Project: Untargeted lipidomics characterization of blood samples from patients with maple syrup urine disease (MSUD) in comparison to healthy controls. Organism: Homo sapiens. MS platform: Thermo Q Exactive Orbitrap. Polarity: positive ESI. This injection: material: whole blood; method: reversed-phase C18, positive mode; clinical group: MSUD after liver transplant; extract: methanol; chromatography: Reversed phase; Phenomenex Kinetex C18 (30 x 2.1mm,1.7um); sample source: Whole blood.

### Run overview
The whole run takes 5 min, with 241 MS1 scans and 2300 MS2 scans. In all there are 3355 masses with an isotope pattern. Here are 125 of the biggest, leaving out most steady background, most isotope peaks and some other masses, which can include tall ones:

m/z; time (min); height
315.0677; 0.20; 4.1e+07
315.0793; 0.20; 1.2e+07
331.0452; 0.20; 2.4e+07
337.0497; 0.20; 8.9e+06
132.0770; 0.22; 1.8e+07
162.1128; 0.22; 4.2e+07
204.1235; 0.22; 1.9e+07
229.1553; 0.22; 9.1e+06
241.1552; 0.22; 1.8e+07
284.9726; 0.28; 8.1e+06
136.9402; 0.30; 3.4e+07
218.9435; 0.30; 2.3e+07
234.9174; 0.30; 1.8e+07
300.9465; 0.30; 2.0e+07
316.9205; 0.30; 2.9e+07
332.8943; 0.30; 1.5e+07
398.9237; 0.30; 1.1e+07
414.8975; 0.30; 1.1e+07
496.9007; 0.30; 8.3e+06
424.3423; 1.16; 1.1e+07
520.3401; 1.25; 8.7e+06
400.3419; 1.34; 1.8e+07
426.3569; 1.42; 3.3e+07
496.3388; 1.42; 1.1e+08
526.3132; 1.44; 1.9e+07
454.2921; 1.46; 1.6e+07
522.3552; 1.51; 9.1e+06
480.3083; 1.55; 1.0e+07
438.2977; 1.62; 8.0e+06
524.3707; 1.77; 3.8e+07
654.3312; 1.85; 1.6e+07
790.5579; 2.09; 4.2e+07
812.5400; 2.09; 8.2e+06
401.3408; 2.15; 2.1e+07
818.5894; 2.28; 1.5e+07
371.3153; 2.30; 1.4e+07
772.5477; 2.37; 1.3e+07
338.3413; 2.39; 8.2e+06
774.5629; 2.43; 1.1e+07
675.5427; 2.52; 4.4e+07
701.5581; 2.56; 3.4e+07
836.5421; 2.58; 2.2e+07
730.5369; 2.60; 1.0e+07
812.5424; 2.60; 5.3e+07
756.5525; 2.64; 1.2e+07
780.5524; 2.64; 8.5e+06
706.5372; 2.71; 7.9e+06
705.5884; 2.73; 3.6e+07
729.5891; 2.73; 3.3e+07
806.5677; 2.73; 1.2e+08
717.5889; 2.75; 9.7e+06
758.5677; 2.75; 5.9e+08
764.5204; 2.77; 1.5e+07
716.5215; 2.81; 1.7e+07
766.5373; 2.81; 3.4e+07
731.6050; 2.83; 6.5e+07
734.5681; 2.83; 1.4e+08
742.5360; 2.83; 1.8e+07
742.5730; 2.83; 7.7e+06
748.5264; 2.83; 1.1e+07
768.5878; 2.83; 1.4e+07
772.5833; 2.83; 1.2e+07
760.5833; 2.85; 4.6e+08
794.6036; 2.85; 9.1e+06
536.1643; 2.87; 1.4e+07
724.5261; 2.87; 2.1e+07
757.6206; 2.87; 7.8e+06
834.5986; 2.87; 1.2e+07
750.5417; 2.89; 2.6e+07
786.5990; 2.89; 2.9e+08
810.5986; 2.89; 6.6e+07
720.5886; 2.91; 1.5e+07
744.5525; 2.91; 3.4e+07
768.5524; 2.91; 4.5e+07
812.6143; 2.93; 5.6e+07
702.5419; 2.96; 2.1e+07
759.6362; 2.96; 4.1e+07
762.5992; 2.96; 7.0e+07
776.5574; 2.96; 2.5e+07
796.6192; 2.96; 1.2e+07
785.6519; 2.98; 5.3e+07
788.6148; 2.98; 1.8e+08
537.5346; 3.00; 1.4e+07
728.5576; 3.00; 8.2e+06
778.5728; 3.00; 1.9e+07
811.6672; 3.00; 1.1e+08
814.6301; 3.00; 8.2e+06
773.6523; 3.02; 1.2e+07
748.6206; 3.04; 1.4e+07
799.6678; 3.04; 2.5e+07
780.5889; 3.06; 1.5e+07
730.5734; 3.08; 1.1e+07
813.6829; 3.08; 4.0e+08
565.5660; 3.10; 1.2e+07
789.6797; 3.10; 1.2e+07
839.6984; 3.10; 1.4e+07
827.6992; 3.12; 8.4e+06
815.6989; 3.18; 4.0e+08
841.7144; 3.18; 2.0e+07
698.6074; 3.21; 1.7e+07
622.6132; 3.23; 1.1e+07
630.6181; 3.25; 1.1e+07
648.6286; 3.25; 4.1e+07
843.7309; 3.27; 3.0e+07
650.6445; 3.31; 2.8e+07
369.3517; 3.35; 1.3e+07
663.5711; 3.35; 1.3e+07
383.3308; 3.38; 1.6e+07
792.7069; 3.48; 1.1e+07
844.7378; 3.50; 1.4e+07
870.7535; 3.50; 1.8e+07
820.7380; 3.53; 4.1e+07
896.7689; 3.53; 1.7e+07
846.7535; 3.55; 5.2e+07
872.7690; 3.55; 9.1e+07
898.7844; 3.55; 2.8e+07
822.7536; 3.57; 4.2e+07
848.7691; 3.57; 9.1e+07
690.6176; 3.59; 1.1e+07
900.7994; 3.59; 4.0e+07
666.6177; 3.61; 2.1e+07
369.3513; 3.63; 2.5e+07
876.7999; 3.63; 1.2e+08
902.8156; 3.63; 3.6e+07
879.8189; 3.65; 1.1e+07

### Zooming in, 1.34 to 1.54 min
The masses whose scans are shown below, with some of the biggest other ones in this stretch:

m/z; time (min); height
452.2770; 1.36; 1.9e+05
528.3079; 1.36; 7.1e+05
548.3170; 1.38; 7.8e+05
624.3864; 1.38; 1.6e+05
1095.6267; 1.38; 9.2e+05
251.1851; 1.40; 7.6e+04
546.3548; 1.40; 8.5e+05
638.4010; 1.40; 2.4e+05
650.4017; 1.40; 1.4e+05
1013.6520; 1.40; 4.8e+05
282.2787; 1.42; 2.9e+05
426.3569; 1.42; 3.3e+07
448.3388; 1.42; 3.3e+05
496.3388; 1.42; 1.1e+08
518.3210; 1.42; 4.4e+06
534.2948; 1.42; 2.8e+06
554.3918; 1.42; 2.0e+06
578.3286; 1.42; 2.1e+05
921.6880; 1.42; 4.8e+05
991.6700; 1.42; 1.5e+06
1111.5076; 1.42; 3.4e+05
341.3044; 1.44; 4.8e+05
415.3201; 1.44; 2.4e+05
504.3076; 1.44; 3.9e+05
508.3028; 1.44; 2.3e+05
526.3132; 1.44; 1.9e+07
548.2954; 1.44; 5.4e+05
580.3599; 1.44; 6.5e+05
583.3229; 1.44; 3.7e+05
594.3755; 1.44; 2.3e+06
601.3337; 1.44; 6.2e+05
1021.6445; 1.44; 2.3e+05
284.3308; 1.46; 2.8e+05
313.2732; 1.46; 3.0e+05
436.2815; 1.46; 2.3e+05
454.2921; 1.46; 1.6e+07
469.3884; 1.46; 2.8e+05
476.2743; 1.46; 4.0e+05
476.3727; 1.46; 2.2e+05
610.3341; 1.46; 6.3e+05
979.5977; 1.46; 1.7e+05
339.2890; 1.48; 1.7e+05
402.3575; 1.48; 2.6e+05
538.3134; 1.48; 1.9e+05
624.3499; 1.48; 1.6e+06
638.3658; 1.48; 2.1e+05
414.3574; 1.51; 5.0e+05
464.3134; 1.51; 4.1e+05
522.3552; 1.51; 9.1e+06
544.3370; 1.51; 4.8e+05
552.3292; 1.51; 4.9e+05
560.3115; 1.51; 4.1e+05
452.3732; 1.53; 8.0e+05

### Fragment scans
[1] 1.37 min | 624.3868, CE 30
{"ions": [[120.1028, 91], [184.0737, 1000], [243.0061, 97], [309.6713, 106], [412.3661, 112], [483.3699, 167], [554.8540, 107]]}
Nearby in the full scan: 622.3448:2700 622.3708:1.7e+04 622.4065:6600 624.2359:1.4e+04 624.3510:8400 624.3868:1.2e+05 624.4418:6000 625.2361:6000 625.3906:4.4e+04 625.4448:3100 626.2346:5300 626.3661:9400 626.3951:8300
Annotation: Tentative composition C30H59NO10P+. Confidence 0.73.
Annotated peaks:
120.1028: C5H14NO2+
184.0737: C5H15NO4P+
243.0061: C9H8O6P+
483.3699: C28H51O6+

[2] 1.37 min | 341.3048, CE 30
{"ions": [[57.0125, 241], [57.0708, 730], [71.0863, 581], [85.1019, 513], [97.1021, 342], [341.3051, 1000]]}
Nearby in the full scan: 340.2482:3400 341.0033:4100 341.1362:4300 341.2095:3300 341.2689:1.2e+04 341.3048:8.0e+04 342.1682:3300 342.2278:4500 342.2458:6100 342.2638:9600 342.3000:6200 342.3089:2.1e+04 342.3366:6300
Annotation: Ion formula C21H41O3+; adduct and structure open. Confidence 1.00.
Annotated peaks:
57.0708: C4H9+
71.0863: C5H11+
85.1019: C6H13+
97.1021: C7H13+
341.3051: C21H41O3+ (precursor)

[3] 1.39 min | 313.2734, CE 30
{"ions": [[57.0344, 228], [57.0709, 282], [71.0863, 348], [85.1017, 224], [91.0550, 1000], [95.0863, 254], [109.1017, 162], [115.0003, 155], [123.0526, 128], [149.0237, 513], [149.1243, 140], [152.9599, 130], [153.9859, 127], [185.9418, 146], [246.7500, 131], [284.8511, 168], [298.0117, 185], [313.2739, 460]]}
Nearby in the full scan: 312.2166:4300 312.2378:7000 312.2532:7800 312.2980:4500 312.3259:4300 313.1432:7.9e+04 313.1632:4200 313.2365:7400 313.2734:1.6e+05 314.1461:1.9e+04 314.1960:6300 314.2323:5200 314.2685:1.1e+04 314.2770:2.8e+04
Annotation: Ion formula C19H37O3+; adduct and structure open. Confidence 0.92.
Annotated peaks:
57.0344: C3H5O+
57.0709: C4H9+
71.0863: C5H11+
85.1017: C6H13+
91.0550: C7H7+
95.0863: C7H11+
109.1017: C8H13+
313.2739: C19H37O3+ (precursor)

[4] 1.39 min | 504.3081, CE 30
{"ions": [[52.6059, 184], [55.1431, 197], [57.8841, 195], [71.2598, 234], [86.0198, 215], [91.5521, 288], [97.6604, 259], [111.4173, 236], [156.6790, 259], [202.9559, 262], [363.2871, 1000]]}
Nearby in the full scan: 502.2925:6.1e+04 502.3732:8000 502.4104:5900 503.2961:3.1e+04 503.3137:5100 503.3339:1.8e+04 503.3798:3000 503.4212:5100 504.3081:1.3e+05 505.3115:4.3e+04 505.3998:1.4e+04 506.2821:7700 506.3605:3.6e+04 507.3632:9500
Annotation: Tentative composition C25H47NO7P+. This scan alone may not settle the call. Some main peaks are unassigned, so the spectrum may be mixed.

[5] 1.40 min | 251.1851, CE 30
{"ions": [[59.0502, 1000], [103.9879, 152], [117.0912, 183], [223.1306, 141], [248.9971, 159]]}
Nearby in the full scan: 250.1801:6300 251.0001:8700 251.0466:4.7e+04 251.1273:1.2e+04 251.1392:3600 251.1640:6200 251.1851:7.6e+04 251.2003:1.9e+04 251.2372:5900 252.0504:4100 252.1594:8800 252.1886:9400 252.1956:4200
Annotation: Tentatively Tetrapropylene glycol, CC(O)COC(C)COC(C)COC(C)CO (C12H26O5, [M+H]+). Confidence 0.69. The spectrum may be mixed.
Possible structures for C12H26O5 [M+H]+ (probability):
Tetrapropylene glycol, CC(O)COC(C)COC(C)COC(C)CO, p=69%
CC(O)COC(C)COCC(C)OCC(C)O, p=4%
something else, p=27%
Annotated peaks:
59.0502: C3H7O+
117.0912: C6H13O2+

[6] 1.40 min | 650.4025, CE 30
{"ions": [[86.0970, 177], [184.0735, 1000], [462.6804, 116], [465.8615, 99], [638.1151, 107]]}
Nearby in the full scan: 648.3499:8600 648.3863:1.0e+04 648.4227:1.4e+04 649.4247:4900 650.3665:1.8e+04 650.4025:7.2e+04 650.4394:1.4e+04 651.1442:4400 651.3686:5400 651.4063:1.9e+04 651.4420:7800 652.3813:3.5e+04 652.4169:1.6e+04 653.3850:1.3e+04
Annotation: Likely the lipid PC 24:2;O2 (C32H61NO10P, [M]+). Confidence 0.81.
Annotated peaks:
86.0970: C5H12N+
184.0735: C5H15NO4P+

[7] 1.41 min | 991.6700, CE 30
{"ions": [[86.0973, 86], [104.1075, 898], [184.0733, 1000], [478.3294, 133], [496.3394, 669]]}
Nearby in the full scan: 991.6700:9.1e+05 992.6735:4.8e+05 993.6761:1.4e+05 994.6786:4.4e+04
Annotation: Ion formula C48H101N2O14P2+; adduct and structure open. Confidence 0.98.
Annotated peaks:
86.0973: C5H12N+
104.1075: C5H14NO+
184.0733: C5H15NO4P+
478.3294: C24H49NO6P+

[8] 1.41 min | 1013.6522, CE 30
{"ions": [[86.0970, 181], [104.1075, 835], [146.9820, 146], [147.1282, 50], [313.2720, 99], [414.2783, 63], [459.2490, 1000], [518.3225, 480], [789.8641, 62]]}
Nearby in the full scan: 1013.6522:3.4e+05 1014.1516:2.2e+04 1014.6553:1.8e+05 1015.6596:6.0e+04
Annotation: Ion formula C48H100N2NaO14P2+; adduct and structure open. Confidence 0.99. Class: Glycerophospholipids.
Annotated peaks:
86.0970: C5H12N+
104.1075: C5H14NO+
146.9820: C2H5NaO4P+

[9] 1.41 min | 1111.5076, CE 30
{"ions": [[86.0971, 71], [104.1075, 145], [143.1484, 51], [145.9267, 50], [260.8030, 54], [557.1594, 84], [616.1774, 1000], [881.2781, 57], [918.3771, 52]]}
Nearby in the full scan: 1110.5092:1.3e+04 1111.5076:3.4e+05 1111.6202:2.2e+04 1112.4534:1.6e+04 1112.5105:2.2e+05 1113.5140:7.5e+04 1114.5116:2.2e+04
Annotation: By mass alone: 104.1075 C5H14NO+, 86.0971 C5H12N+. No confident formula. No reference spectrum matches.

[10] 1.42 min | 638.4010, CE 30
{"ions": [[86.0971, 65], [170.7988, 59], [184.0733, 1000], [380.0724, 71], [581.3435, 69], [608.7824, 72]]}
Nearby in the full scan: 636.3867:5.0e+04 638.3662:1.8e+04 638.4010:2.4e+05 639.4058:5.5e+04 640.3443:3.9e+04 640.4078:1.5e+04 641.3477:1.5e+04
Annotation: By mass alone: 86.0971 C5H12N+. Ranked ion formulas (unconfirmed): C33H56N3O9+ 0.10. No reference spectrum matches.

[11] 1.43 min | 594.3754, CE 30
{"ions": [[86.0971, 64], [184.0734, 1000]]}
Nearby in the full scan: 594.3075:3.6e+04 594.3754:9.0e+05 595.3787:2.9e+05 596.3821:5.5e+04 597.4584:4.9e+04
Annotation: A weak lead: PC 21:1;O, C29H56NO9P, [M+H]+. Confidence 0.54.
Annotated peaks:
86.0971: C5H12N+
184.0734: C5H15NO4P+

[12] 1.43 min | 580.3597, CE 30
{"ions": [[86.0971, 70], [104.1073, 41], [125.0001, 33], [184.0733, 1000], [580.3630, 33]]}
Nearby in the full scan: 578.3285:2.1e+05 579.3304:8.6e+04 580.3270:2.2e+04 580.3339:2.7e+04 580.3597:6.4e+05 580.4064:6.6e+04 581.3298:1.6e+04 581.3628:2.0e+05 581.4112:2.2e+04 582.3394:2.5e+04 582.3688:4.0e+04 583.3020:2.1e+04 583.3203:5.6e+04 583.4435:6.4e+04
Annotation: C28H55NO9P+; most likely C28H54NO9P as [M+H]+. No structure assigned. Confidence 0.92.
Annotated peaks:
86.0971: C5H12N+
104.1073: C5H14NO+
184.0733: C5H15NO4P+
580.3630: C28H55NO9P+ (precursor)

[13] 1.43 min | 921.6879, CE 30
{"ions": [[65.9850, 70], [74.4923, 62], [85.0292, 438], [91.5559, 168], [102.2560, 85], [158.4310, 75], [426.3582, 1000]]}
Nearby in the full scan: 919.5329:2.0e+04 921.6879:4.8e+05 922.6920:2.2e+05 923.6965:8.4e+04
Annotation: A weak lead: CAR 20:3, C27H47NO4, [2M+Na]+. This ion alone may not settle the call. Confidence 0.65.
Annotated peaks:
85.0292: C4H5O2+

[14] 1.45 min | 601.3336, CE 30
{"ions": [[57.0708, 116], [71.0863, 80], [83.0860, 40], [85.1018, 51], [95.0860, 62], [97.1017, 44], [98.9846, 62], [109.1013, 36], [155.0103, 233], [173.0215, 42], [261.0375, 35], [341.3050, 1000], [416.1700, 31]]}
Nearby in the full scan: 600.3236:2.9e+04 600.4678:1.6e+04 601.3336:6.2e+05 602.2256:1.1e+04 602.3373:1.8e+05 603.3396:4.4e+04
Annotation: Ion formula C27H54O12P+; adduct and structure open.

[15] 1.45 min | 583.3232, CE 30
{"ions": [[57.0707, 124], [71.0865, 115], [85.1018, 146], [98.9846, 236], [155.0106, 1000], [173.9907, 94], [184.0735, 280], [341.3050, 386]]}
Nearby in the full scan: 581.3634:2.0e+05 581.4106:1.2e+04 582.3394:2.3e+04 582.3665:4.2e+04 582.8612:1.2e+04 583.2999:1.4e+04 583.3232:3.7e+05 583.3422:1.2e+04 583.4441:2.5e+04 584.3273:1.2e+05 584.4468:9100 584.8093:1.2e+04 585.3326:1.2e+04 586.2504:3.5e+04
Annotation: Likely the lipid LPI 18:0 (C27H53O12P, [M+H-H2O]+). Confidence 0.79.
Annotated peaks:
57.0707: C4H9+
71.0865: C5H11+
85.1018: C6H13+
98.9846: H4O4P+
155.0106: C3H8O5P+

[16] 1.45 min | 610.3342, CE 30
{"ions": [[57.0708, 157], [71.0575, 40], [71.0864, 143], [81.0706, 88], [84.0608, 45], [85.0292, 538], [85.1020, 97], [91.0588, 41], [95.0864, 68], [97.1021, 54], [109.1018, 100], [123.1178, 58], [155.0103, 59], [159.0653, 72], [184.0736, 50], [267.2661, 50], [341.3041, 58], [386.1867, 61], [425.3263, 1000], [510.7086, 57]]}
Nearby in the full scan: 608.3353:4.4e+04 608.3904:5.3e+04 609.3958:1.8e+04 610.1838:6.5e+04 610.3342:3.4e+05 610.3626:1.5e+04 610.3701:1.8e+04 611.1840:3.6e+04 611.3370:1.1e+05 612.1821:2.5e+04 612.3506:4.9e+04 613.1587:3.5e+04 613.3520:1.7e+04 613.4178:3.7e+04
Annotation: Ion formula C28H53NO11P+; adduct and structure open. Confidence 0.98.
Annotated peaks:
57.0708: C4H9+
71.0864: C5H11+
81.0706: C6H9+
85.0292: C4H5O2+
85.1020: C6H13+
95.0864: C7H11+
97.1021: C7H13+
109.1018: C8H13+
123.1178: C9H15+
155.0103: C3H8O5P+
159.0653: C7H11O4+
184.0736: C5H15NO4P+
425.3263: C25H45O5+

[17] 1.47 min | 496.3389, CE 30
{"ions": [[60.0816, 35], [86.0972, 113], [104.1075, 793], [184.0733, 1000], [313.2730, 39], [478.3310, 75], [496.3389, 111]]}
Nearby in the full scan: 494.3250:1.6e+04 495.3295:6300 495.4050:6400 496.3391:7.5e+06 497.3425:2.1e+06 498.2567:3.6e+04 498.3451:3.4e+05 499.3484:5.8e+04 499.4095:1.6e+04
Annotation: LPC 16:0, C24H50NO7P, [M+H]+; lysophosphatidylcholine by its class-specific fragments.
Annotated peaks:
86.0972: C5H12N+
104.1075: C5H14NO+
184.0733: C5H15NO4P+
478.3310: C24H49NO6P+ (loss of H2O)
496.3389: C24H51NO7P+ (precursor)

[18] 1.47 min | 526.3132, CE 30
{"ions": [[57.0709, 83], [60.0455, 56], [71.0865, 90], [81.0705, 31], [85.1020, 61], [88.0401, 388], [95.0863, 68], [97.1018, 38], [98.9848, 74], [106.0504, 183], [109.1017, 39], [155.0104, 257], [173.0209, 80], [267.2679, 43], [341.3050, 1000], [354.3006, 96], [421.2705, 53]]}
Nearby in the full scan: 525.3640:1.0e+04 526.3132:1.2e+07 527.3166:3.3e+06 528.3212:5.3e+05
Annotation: Ion formula C24H49NO9P+; adduct and structure open.

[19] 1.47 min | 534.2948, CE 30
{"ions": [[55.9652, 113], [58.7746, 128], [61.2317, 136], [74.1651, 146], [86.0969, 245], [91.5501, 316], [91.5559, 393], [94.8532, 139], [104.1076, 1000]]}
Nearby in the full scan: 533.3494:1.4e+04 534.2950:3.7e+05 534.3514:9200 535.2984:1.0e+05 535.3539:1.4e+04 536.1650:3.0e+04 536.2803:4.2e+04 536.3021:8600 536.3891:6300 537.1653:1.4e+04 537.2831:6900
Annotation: Appears at about the same time as scan 17, and together they fit one molecule, C24H50NO7P, as [M+H]+ there and [M+K]+ here. Likely the lipid LPC 16:0 (C24H50NO7P, [M+K]+). This ion alone may not settle the call. Confidence 0.84.
Annotated peaks:
86.0969: C5H12N+
104.1076: C5H14NO+

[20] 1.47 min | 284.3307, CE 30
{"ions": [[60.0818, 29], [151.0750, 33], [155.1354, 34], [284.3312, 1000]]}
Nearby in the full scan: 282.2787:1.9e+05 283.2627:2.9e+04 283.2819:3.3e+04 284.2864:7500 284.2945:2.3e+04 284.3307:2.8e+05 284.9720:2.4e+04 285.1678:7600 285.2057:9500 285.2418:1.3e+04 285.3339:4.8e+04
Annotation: Ion formula C19H42N+; adduct and structure open.

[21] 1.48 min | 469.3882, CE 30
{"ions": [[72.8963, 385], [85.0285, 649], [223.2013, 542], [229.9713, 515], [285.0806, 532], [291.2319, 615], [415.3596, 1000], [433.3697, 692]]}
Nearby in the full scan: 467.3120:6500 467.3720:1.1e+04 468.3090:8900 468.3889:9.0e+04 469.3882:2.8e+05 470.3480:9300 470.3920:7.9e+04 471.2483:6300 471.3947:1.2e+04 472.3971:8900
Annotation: Tentative composition C28H53O5+. Some main peaks are unassigned, so the spectrum may be mixed.

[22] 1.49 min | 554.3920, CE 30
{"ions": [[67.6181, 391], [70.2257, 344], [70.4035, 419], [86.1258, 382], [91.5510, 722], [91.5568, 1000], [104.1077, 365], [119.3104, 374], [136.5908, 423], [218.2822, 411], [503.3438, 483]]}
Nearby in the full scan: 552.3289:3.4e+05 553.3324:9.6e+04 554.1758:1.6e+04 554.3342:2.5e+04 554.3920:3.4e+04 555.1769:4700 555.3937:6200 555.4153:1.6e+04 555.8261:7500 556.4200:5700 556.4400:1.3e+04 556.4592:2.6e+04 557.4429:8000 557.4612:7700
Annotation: Tentative composition C26H57N3O7P+. This scan alone may not settle the call. Some main peaks are unassigned, so the spectrum may be mixed. The spectrum may be mixed.

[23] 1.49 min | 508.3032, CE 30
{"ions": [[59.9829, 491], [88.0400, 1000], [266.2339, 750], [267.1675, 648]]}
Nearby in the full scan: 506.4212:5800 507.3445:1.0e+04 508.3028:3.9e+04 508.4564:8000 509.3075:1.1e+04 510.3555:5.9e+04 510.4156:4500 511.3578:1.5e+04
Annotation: Tentative composition C24H47NO8P+. This scan alone may not settle the call.

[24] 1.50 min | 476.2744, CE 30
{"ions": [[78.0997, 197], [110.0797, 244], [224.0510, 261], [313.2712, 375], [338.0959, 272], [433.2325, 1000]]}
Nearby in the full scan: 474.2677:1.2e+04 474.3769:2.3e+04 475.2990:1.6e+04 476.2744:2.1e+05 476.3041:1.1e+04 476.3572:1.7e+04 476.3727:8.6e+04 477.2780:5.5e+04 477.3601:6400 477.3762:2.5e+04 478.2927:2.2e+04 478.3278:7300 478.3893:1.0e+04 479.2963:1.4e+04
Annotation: Tentative composition C21H44NNaO7P+. This scan alone may not settle the call.

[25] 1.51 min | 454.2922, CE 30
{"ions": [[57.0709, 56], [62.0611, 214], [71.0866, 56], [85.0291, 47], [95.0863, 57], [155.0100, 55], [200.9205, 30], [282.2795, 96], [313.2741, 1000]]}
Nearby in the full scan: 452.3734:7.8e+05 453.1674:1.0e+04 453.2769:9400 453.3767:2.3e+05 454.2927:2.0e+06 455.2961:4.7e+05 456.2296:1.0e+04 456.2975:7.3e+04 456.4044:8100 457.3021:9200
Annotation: Fragments are those of a lysophosphatidylethanolamine. Mass fits LPE 16:0, C21H44NO7P, as [M+H]+.
Annotated peaks:
57.0709: C4H9+
62.0611: C2H8NO+
71.0866: C5H11+
85.0291: C4H5O2+
95.0863: C7H11+
282.2795: C18H36NO+
313.2741: C19H37O3+

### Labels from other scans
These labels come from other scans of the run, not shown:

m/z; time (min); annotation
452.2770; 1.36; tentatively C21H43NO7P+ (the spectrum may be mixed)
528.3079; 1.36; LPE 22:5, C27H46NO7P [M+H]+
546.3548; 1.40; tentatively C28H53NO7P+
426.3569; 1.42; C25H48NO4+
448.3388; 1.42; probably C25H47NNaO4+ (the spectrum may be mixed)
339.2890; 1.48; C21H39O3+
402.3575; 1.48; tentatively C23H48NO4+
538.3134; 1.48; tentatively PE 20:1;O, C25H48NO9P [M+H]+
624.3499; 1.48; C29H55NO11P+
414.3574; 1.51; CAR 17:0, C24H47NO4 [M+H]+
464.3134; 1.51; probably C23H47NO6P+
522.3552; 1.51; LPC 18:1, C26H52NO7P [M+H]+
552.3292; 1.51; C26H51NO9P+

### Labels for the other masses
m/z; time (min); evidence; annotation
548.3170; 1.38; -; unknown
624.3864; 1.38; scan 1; tentatively C30H59NO10P+
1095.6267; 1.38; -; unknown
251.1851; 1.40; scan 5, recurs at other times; tentatively Tetrapropylene glycol, C12H26O5 [M+H]+ (the spectrum may be mixed), usually a lab contaminant (perhaps background, or a peak's tail)
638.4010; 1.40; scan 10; unknown
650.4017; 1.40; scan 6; likely PC 24:2;O2, C32H61NO10P [M]+
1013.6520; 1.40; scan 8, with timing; probably [2M+Na]+ of the molecule that gives 496.3388 (LPC 16:0)
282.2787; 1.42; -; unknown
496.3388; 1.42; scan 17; LPC 16:0, C24H50NO7P [M+H]+
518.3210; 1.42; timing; probably [M+Na]+ of the molecule that gives 496.3388 (LPC 16:0)
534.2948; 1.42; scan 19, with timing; probably [M+K]+ of the molecule that gives 496.3388 (LPC 16:0)
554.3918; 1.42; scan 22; tentatively C26H57N3O7P+ (the spectrum may be mixed)
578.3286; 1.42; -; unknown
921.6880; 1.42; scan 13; tentatively CAR 20:3, C27H47NO4 [2M+Na]+
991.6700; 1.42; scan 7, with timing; probably [2M+H]+ of the molecule that gives 496.3388 (LPC 16:0)
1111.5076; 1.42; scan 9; unknown
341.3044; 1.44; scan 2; C21H41O3+
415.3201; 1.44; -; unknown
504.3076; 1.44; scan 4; tentatively C25H47NO7P+ (the spectrum may be mixed)
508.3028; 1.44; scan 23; tentatively C24H47NO8P+
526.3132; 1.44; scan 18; probably C24H49NO9P+
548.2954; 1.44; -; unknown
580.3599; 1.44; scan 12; probably C28H54NO9P [M+H]+
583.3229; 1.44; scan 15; likely LPI 18:0, C27H53O12P [M+H-H2O]+
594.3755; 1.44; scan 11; tentatively PC 21:1;O, C29H56NO9P [M+H]+
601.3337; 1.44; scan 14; probably C27H54O12P+
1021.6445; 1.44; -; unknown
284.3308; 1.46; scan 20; probably C19H42N+
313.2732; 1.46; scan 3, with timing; C19H37O3+, probably an in-source fragment of the molecule that gives 454.2921 (LPE 16:0)
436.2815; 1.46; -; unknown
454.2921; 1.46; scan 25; LPE 16:0, C21H44NO7P [M+H]+
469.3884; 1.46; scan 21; tentatively C28H53O5+ (the spectrum may be mixed)
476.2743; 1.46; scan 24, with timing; probably [M+Na]+ of the molecule that gives 454.2921 (LPE 16:0)
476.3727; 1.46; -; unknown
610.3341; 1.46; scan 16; C28H53NO11P+
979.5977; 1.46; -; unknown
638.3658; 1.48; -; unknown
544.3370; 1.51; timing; probably [M+Na]+ of the molecule that gives 522.3552 (LPC 18:1)
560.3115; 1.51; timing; probably [M+K]+ of the molecule that gives 522.3552 (LPC 18:1)
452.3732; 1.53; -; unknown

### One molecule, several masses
- At 1.42 min, 5 masses probably come from one molecule, LPC 16:0 (C24H50NO7P): 496.3388 [M+H]+, 518.3210 [M+Na]+, 534.2948 [M+K]+, 991.6700 [2M+H]+ and 1013.6520 [2M+Na]+.
- At 1.46 min, 3 masses probably come from one molecule, LPE 16:0 (C21H44NO7P): 454.2921 [M+H]+, 476.2743 [M+Na]+ and 313.2732 fragment.
- At 1.51 min, 3 masses probably come from one molecule, LPC 18:1 (C26H52NO7P): 522.3552 [M+H]+, 544.3370 [M+Na]+ and 560.3115 [M+K]+.